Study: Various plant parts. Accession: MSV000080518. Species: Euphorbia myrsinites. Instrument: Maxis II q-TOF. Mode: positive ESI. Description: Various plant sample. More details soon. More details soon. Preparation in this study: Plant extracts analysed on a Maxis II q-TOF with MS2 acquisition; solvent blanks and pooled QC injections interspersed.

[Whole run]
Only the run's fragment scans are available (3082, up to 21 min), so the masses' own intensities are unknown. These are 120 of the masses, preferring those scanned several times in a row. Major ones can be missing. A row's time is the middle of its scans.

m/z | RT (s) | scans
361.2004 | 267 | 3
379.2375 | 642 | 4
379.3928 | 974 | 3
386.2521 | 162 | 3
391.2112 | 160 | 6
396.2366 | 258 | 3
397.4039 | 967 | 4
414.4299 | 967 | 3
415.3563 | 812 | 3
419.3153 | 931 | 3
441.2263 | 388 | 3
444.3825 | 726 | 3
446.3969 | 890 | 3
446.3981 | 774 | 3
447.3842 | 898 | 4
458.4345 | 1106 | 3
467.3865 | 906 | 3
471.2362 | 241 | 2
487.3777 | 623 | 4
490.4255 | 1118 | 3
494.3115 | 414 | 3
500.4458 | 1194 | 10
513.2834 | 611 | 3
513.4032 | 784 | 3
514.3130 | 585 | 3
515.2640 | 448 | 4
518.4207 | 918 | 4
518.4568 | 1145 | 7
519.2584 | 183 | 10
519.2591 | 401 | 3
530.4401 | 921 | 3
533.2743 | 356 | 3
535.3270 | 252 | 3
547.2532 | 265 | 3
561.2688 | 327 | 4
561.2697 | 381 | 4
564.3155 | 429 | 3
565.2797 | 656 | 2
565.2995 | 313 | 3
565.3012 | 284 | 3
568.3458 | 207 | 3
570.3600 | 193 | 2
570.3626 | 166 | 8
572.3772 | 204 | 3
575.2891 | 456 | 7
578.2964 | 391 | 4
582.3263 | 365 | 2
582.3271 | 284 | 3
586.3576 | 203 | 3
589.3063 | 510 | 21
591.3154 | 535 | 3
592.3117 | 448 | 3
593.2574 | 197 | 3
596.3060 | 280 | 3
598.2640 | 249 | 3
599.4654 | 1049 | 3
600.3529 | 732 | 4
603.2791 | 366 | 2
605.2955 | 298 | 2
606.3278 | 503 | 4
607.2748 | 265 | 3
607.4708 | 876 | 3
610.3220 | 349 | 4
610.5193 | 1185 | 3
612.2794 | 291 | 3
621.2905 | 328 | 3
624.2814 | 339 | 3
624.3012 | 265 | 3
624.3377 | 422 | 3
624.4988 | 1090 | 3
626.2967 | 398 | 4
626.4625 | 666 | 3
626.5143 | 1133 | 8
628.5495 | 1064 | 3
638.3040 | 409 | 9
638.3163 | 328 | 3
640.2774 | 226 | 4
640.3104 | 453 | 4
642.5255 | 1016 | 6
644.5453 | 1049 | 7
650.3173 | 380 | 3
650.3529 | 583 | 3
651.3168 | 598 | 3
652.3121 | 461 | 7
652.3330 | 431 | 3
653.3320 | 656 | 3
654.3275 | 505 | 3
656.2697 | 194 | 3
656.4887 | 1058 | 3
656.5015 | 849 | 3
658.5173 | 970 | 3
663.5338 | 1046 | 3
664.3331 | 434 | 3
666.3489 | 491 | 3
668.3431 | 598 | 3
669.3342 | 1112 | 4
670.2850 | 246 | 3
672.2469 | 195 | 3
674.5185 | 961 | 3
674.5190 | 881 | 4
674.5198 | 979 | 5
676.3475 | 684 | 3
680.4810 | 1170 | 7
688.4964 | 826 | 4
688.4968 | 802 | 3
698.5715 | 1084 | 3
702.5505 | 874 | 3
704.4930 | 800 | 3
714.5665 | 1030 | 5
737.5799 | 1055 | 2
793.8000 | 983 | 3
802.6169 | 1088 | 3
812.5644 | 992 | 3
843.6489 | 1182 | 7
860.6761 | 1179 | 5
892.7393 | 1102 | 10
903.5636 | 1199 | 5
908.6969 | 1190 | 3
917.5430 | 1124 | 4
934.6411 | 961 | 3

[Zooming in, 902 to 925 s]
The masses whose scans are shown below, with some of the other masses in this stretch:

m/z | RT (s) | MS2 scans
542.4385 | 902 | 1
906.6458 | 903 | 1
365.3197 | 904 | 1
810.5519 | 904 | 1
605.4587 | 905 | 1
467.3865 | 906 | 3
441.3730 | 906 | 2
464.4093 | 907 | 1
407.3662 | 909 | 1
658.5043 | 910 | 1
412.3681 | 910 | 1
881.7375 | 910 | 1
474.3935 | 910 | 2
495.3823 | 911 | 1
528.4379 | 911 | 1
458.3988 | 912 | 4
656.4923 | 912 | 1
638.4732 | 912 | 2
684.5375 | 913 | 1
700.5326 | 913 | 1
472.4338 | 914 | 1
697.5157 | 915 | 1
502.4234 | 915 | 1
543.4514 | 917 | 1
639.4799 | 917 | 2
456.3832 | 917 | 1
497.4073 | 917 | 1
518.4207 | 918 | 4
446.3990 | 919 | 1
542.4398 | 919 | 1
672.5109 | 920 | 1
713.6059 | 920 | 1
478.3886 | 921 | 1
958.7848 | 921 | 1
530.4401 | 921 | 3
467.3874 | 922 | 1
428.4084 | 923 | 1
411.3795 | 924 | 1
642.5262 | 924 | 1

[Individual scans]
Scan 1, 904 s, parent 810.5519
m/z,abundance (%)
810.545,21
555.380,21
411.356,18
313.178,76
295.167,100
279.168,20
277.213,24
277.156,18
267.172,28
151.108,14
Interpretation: Formula: undetermined. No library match.

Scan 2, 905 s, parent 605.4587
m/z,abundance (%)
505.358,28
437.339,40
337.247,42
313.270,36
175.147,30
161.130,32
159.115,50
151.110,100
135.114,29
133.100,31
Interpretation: Small ions: 159.115 C12H15+. Formula: undetermined. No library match.

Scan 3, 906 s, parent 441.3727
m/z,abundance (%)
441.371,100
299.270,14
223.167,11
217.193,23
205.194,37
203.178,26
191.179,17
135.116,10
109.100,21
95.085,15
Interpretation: The ion is C30H49O2+. Confidence 1.00.
Peaks: m/z 95.085 C7H11+; m/z 135.116 C10H15+; m/z 191.179 C14H23+; m/z 203.178 C15H23+; m/z 205.194 C15H25+; m/z 217.193 C16H25+; m/z 223.167 C14H23O2+; m/z 441.371 C30H49O2+ (precursor)

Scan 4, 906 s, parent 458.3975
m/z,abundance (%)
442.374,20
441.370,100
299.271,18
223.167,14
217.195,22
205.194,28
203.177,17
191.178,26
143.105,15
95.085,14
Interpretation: The ion is C30H52NO2+. Confidence 0.99.
Peaks: m/z 95.085 C7H11+; m/z 143.105 C8H15O2+; m/z 191.178 C14H23+; m/z 205.194 C15H25+; m/z 217.195 C16H25+; m/z 223.167 C14H23O2+; m/z 299.271 C22H35+; m/z 441.370 C30H49O2+

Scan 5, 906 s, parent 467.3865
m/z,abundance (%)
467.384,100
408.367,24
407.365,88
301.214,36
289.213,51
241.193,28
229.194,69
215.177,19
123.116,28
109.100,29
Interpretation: The ion is C32H51O2+. Confidence 0.98.
Peaks: m/z 109.100 C8H13+; m/z 123.116 C9H15+; m/z 215.177 C16H23+; m/z 229.194 C17H25+; m/z 241.193 C18H25+; m/z 289.213 C19H29O2+; m/z 301.214 C20H29O2+; m/z 407.365 C30H47+; m/z 467.384 C32H51O2+ (precursor)

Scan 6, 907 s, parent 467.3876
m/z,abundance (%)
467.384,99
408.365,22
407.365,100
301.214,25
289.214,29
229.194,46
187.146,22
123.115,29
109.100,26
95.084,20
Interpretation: The ion is C32H51O2+. Confidence 0.98.
Peaks: m/z 109.100 C8H13+; m/z 123.115 C9H15+; m/z 187.146 C14H19+; m/z 229.194 C17H25+; m/z 289.214 C19H29O2+; m/z 301.214 C20H29O2+; m/z 407.365 C30H47+; m/z 467.384 C32H51O2+ (precursor)

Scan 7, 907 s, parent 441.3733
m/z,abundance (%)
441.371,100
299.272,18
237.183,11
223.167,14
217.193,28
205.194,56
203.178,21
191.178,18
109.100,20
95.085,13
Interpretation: The ion is C30H49O2+. May be an in-source fragment. Confidence 1.00.
Peaks: m/z 95.085 C7H11+; m/z 109.100 C8H13+; m/z 191.178 C14H23+; m/z 203.178 C15H23+; m/z 205.194 C15H25+; m/z 217.193 C16H25+; m/z 223.167 C14H23O2+; m/z 237.183 C15H25O2+; m/z 299.272 C22H35+; m/z 441.371 C30H49O2+ (precursor)

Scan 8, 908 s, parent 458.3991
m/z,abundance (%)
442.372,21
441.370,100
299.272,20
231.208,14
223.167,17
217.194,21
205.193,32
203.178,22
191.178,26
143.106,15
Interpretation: The ion is C30H52NO2+. Confidence 0.99.
Peaks: m/z 143.106 C8H15O2+; m/z 191.178 C14H23+; m/z 203.178 C15H23+; m/z 205.193 C15H25+; m/z 217.194 C16H25+; m/z 223.167 C14H23O2+; m/z 299.272 C22H35+; m/z 441.370 C30H49O2+

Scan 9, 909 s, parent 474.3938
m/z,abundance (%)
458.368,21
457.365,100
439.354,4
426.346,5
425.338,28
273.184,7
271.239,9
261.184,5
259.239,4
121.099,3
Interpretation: Likely formula C30H48O3 ([M+NH4]+, ion C30H52NO3+). Confidence 0.93.
Peaks: m/z 261.184 C17H25O2+; m/z 271.239 C20H31+; m/z 273.184 C18H25O2+; m/z 425.338 C29H45O2+; m/z 439.354 C30H47O2+; m/z 457.365 C30H49O3+

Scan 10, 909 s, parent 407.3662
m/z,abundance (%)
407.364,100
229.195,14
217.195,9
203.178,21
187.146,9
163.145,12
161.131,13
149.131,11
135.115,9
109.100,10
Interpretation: Likely formula C30H50O2 ([M+H-2H2O]+, ion C30H47+). This scan alone may not settle the call. Confidence 0.73.
Peaks: m/z 109.100 C8H13+; m/z 135.115 C10H15+; m/z 203.178 C15H23+; m/z 217.195 C16H25+; m/z 229.195 C17H25+; m/z 407.364 C30H47+ (precursor)

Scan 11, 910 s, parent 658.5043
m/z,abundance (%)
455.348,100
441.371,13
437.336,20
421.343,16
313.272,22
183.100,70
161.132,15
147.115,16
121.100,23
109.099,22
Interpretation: Formula: undetermined. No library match.

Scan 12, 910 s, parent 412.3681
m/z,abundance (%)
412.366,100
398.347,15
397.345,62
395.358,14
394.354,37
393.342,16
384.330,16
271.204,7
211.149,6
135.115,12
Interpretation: Formula: undetermined. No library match.

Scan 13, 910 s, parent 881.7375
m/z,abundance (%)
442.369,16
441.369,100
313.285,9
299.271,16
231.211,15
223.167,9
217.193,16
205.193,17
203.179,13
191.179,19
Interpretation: Best ion formula, uncertain: C60H97O4+. Confidence 0.88.
Peaks: m/z 191.179 C14H23+; m/z 203.179 C15H23+; m/z 205.193 C15H25+; m/z 223.167 C14H23O2+; m/z 231.211 C17H27+; m/z 299.271 C22H35+; m/z 441.369 C30H49O2+

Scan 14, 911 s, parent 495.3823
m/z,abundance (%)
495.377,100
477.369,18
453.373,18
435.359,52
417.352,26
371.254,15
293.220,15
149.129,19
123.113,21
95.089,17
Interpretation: Neutral losses: H2O to 477.369, C2H4O2 to 435.359. Formula: undetermined. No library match.

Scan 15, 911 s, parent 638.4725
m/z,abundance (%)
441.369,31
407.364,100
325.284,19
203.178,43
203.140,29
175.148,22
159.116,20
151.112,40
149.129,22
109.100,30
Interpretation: Likely formula C40H60O5 ([M+NH4]+, ion C40H64NO5+). Confidence 0.93.
Peaks: m/z 109.100 C8H13+; m/z 159.116 C12H15+; m/z 175.148 C13H19+; m/z 203.178 C15H23+; m/z 407.364 C30H47+; m/z 441.369 C30H49O2+

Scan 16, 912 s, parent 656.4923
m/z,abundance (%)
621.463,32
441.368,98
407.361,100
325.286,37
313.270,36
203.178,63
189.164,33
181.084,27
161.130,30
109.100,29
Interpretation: Best ion formula, uncertain: C40H66NO6+.

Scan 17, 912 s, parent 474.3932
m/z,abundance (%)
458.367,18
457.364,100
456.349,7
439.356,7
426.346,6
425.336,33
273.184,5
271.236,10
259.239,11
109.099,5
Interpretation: Best ion formula, uncertain: C30H52NO3+. This scan alone may not settle the call. Confidence 0.67.
Peaks: m/z 273.184 C18H25O2+; m/z 439.356 C30H47O2+; m/z 457.364 C30H49O3+

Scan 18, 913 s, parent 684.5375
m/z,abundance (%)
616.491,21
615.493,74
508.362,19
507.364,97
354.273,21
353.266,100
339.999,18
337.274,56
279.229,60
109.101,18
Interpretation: Best ion formula, uncertain: C39H74NO8+. Confidence 0.77.
Peaks: m/z 109.101 C8H13+; m/z 279.229 C18H31O2+; m/z 337.274 C21H37O3+; m/z 353.266 C21H37O4+; m/z 616.491 C38H66NO5+

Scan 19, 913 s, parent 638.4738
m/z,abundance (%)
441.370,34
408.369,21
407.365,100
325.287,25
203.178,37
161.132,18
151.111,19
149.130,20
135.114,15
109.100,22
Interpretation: Likely formula C40H60O5 ([M+NH4]+, ion C40H64NO5+). Confidence 0.95. Class: Prenol lipids.
Peaks: m/z 109.100 C8H13+; m/z 151.111 C10H15O+; m/z 203.178 C15H23+; m/z 325.287 C24H37+; m/z 407.365 C30H47+; m/z 441.370 C30H49O2+

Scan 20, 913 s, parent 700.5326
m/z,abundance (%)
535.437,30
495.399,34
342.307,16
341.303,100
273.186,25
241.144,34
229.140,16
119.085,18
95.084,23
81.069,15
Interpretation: Small ions: 119.085 C9H11+, 81.069 C6H9+. Formula: undetermined. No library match.

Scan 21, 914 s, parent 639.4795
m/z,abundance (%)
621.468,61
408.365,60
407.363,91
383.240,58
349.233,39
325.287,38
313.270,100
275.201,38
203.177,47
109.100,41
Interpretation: The ion is C40H64NO5+. The selected precursor is its M+1 isotope peak.

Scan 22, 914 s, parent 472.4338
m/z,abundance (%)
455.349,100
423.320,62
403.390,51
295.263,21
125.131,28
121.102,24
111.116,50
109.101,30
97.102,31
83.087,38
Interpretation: The ion is C28H58NO4+. This scan alone may not settle the call.

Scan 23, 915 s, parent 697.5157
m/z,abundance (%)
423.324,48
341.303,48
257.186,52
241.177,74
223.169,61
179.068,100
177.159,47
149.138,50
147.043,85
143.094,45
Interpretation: Best ion formula, uncertain: C42H69N2O6+. Another ion of the same compound would help confirm this. Confidence 0.56.
Peaks: m/z 147.043 C9H7O2+; m/z 177.159 C8H21N2O2+; m/z 223.169 C14H23O2+; m/z 257.186 C13H25N2O3+; m/z 341.303 C21H41O3+; m/z 423.324 C29H43O2+

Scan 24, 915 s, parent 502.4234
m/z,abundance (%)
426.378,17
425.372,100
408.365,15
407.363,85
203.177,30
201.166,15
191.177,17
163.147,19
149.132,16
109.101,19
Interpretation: Likely formula C32H52O3 ([M+NH4]+, ion C32H56NO3+). Confidence 0.96.
Peaks: m/z 109.101 C8H13+; m/z 163.147 C12H19+; m/z 203.177 C15H23+; m/z 407.363 C30H47+

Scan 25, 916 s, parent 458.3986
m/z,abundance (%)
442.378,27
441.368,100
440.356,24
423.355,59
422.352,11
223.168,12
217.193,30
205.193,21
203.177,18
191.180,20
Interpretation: The ion is C30H52NO2+. Confidence 0.99.
Peaks: m/z 203.177 C15H23+; m/z 217.193 C16H25+; m/z 223.168 C14H23O2+; m/z 422.352 C30H46O+•; m/z 441.368 C30H49O2+; m/z 442.378 C30H50O2+•

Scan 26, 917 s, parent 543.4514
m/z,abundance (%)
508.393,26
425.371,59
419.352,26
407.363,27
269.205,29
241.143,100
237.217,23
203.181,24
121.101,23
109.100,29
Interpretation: The ion is C34H59N2O3+. Another ion of the same compound would help confirm this.

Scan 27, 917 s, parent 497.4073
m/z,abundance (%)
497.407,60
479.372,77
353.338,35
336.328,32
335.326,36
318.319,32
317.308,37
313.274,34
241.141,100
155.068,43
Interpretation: Formula: undetermined. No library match.

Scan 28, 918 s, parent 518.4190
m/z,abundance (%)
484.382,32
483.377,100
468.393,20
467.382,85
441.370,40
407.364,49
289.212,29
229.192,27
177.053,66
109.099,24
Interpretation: The ion is C32H56NO4+. This scan alone may not settle the call.

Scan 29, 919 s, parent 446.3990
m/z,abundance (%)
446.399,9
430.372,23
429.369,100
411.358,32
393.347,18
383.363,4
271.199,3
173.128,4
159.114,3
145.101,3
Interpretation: The ion is C29H52NO2+. This scan alone may not settle the call. Confidence 0.96.
Peaks: m/z 393.347 C29H45+; m/z 411.358 C29H47O+; m/z 429.369 C29H49O2+; m/z 446.399 C29H52NO2+ (precursor)

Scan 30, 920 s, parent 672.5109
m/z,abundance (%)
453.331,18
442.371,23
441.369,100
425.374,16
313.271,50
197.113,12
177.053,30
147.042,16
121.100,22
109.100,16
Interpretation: Small ions: 109.100 C8H13+. Formula: undetermined. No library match.

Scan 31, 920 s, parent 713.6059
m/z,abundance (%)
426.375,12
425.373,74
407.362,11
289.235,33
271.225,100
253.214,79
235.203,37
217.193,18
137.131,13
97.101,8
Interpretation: Best ion formula, uncertain: C46H81O5+. Confidence 0.83.
Peaks: m/z 97.101 C7H13+; m/z 137.131 C10H17+; m/z 217.193 C16H25+; m/z 235.203 C16H27O+; m/z 253.214 C16H29O2+; m/z 271.225 C16H31O3+; m/z 289.235 C16H33O4+; m/z 425.373 C30H49O+

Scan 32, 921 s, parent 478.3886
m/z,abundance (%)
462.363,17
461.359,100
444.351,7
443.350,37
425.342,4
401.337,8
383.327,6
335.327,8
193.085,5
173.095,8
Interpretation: Likely formula C29H48O4 ([M+NH4]+, ion C29H52NO4+). Confidence 0.97.
Peaks: m/z 173.095 C12H13O+; m/z 193.085 C11H13O3+; m/z 335.327 C23H43O+; m/z 401.337 C27H45O2+; m/z 443.350 C29H47O3+; m/z 461.359 C29H49O4+

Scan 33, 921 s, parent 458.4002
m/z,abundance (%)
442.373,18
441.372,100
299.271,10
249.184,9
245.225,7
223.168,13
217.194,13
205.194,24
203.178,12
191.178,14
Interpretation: The ion is C30H52NO2+. Confidence 0.99.
Peaks: m/z 191.178 C14H23+; m/z 203.178 C15H23+; m/z 205.194 C15H25+; m/z 217.194 C16H25+; m/z 223.168 C14H23O2+; m/z 245.225 C18H29+; m/z 249.184 C16H25O2+; m/z 299.271 C22H35+; m/z 441.372 C30H49O2+

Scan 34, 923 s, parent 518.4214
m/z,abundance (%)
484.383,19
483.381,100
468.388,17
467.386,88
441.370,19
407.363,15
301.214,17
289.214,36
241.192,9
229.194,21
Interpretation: Likely formula C32H52O4 ([M+NH4]+, ion C32H56NO4+). Confidence 0.90.
Peaks: m/z 229.194 C17H25+; m/z 289.214 C19H29O2+; m/z 301.214 C20H29O2+; m/z 407.363 C30H47+; m/z 441.370 C30H49O2+; m/z 483.381 C32H51O3+

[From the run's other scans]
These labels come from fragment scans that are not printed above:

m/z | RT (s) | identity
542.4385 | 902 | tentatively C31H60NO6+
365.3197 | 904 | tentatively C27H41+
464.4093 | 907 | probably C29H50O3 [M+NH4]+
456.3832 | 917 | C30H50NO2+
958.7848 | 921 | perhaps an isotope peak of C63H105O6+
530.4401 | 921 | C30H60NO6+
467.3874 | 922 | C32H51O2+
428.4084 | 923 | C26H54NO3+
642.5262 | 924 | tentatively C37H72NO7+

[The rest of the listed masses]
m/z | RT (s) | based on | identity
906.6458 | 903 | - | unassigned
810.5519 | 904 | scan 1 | unassigned
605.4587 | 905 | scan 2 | unassigned
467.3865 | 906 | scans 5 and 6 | C32H51O2+
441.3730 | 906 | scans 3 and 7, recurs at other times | C30H49O2+ (perhaps background, or a peak's tail)
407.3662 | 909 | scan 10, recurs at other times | probably C30H50O2 [M+H-2H2O]+ (perhaps background, or a peak's tail)
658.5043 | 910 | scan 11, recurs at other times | unassigned (perhaps background, or a peak's tail)
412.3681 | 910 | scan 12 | unassigned
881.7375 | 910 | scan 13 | tentatively C60H97O4+
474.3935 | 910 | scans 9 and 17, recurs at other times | probably C30H48O3 [M+NH4]+ (perhaps background, or a peak's tail)
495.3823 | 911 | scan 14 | unassigned
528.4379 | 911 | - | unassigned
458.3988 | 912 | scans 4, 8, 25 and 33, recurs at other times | C30H52NO2+ (perhaps background, or a peak's tail)
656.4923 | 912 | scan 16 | tentatively C40H66NO6+
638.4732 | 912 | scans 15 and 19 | probably C40H60O5 [M+NH4]+
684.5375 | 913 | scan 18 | tentatively C39H74NO8+
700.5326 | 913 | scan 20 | unassigned
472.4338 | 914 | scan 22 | probably C28H58NO4+
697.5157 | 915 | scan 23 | tentatively C42H69N2O6+
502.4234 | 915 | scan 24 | probably C32H52O3 [M+NH4]+
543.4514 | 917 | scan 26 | probably C34H59N2O3+
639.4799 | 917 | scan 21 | perhaps an isotope peak of C40H64NO5+
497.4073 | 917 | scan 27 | unassigned
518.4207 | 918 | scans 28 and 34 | probably C32H52O4 [M+NH4]+
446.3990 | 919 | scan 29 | probably C29H52NO2+
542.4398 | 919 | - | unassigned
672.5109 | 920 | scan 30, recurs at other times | unassigned (perhaps background, or a peak's tail)
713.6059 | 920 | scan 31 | tentatively C46H81O5+
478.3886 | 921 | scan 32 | probably C29H48O4 [M+NH4]+
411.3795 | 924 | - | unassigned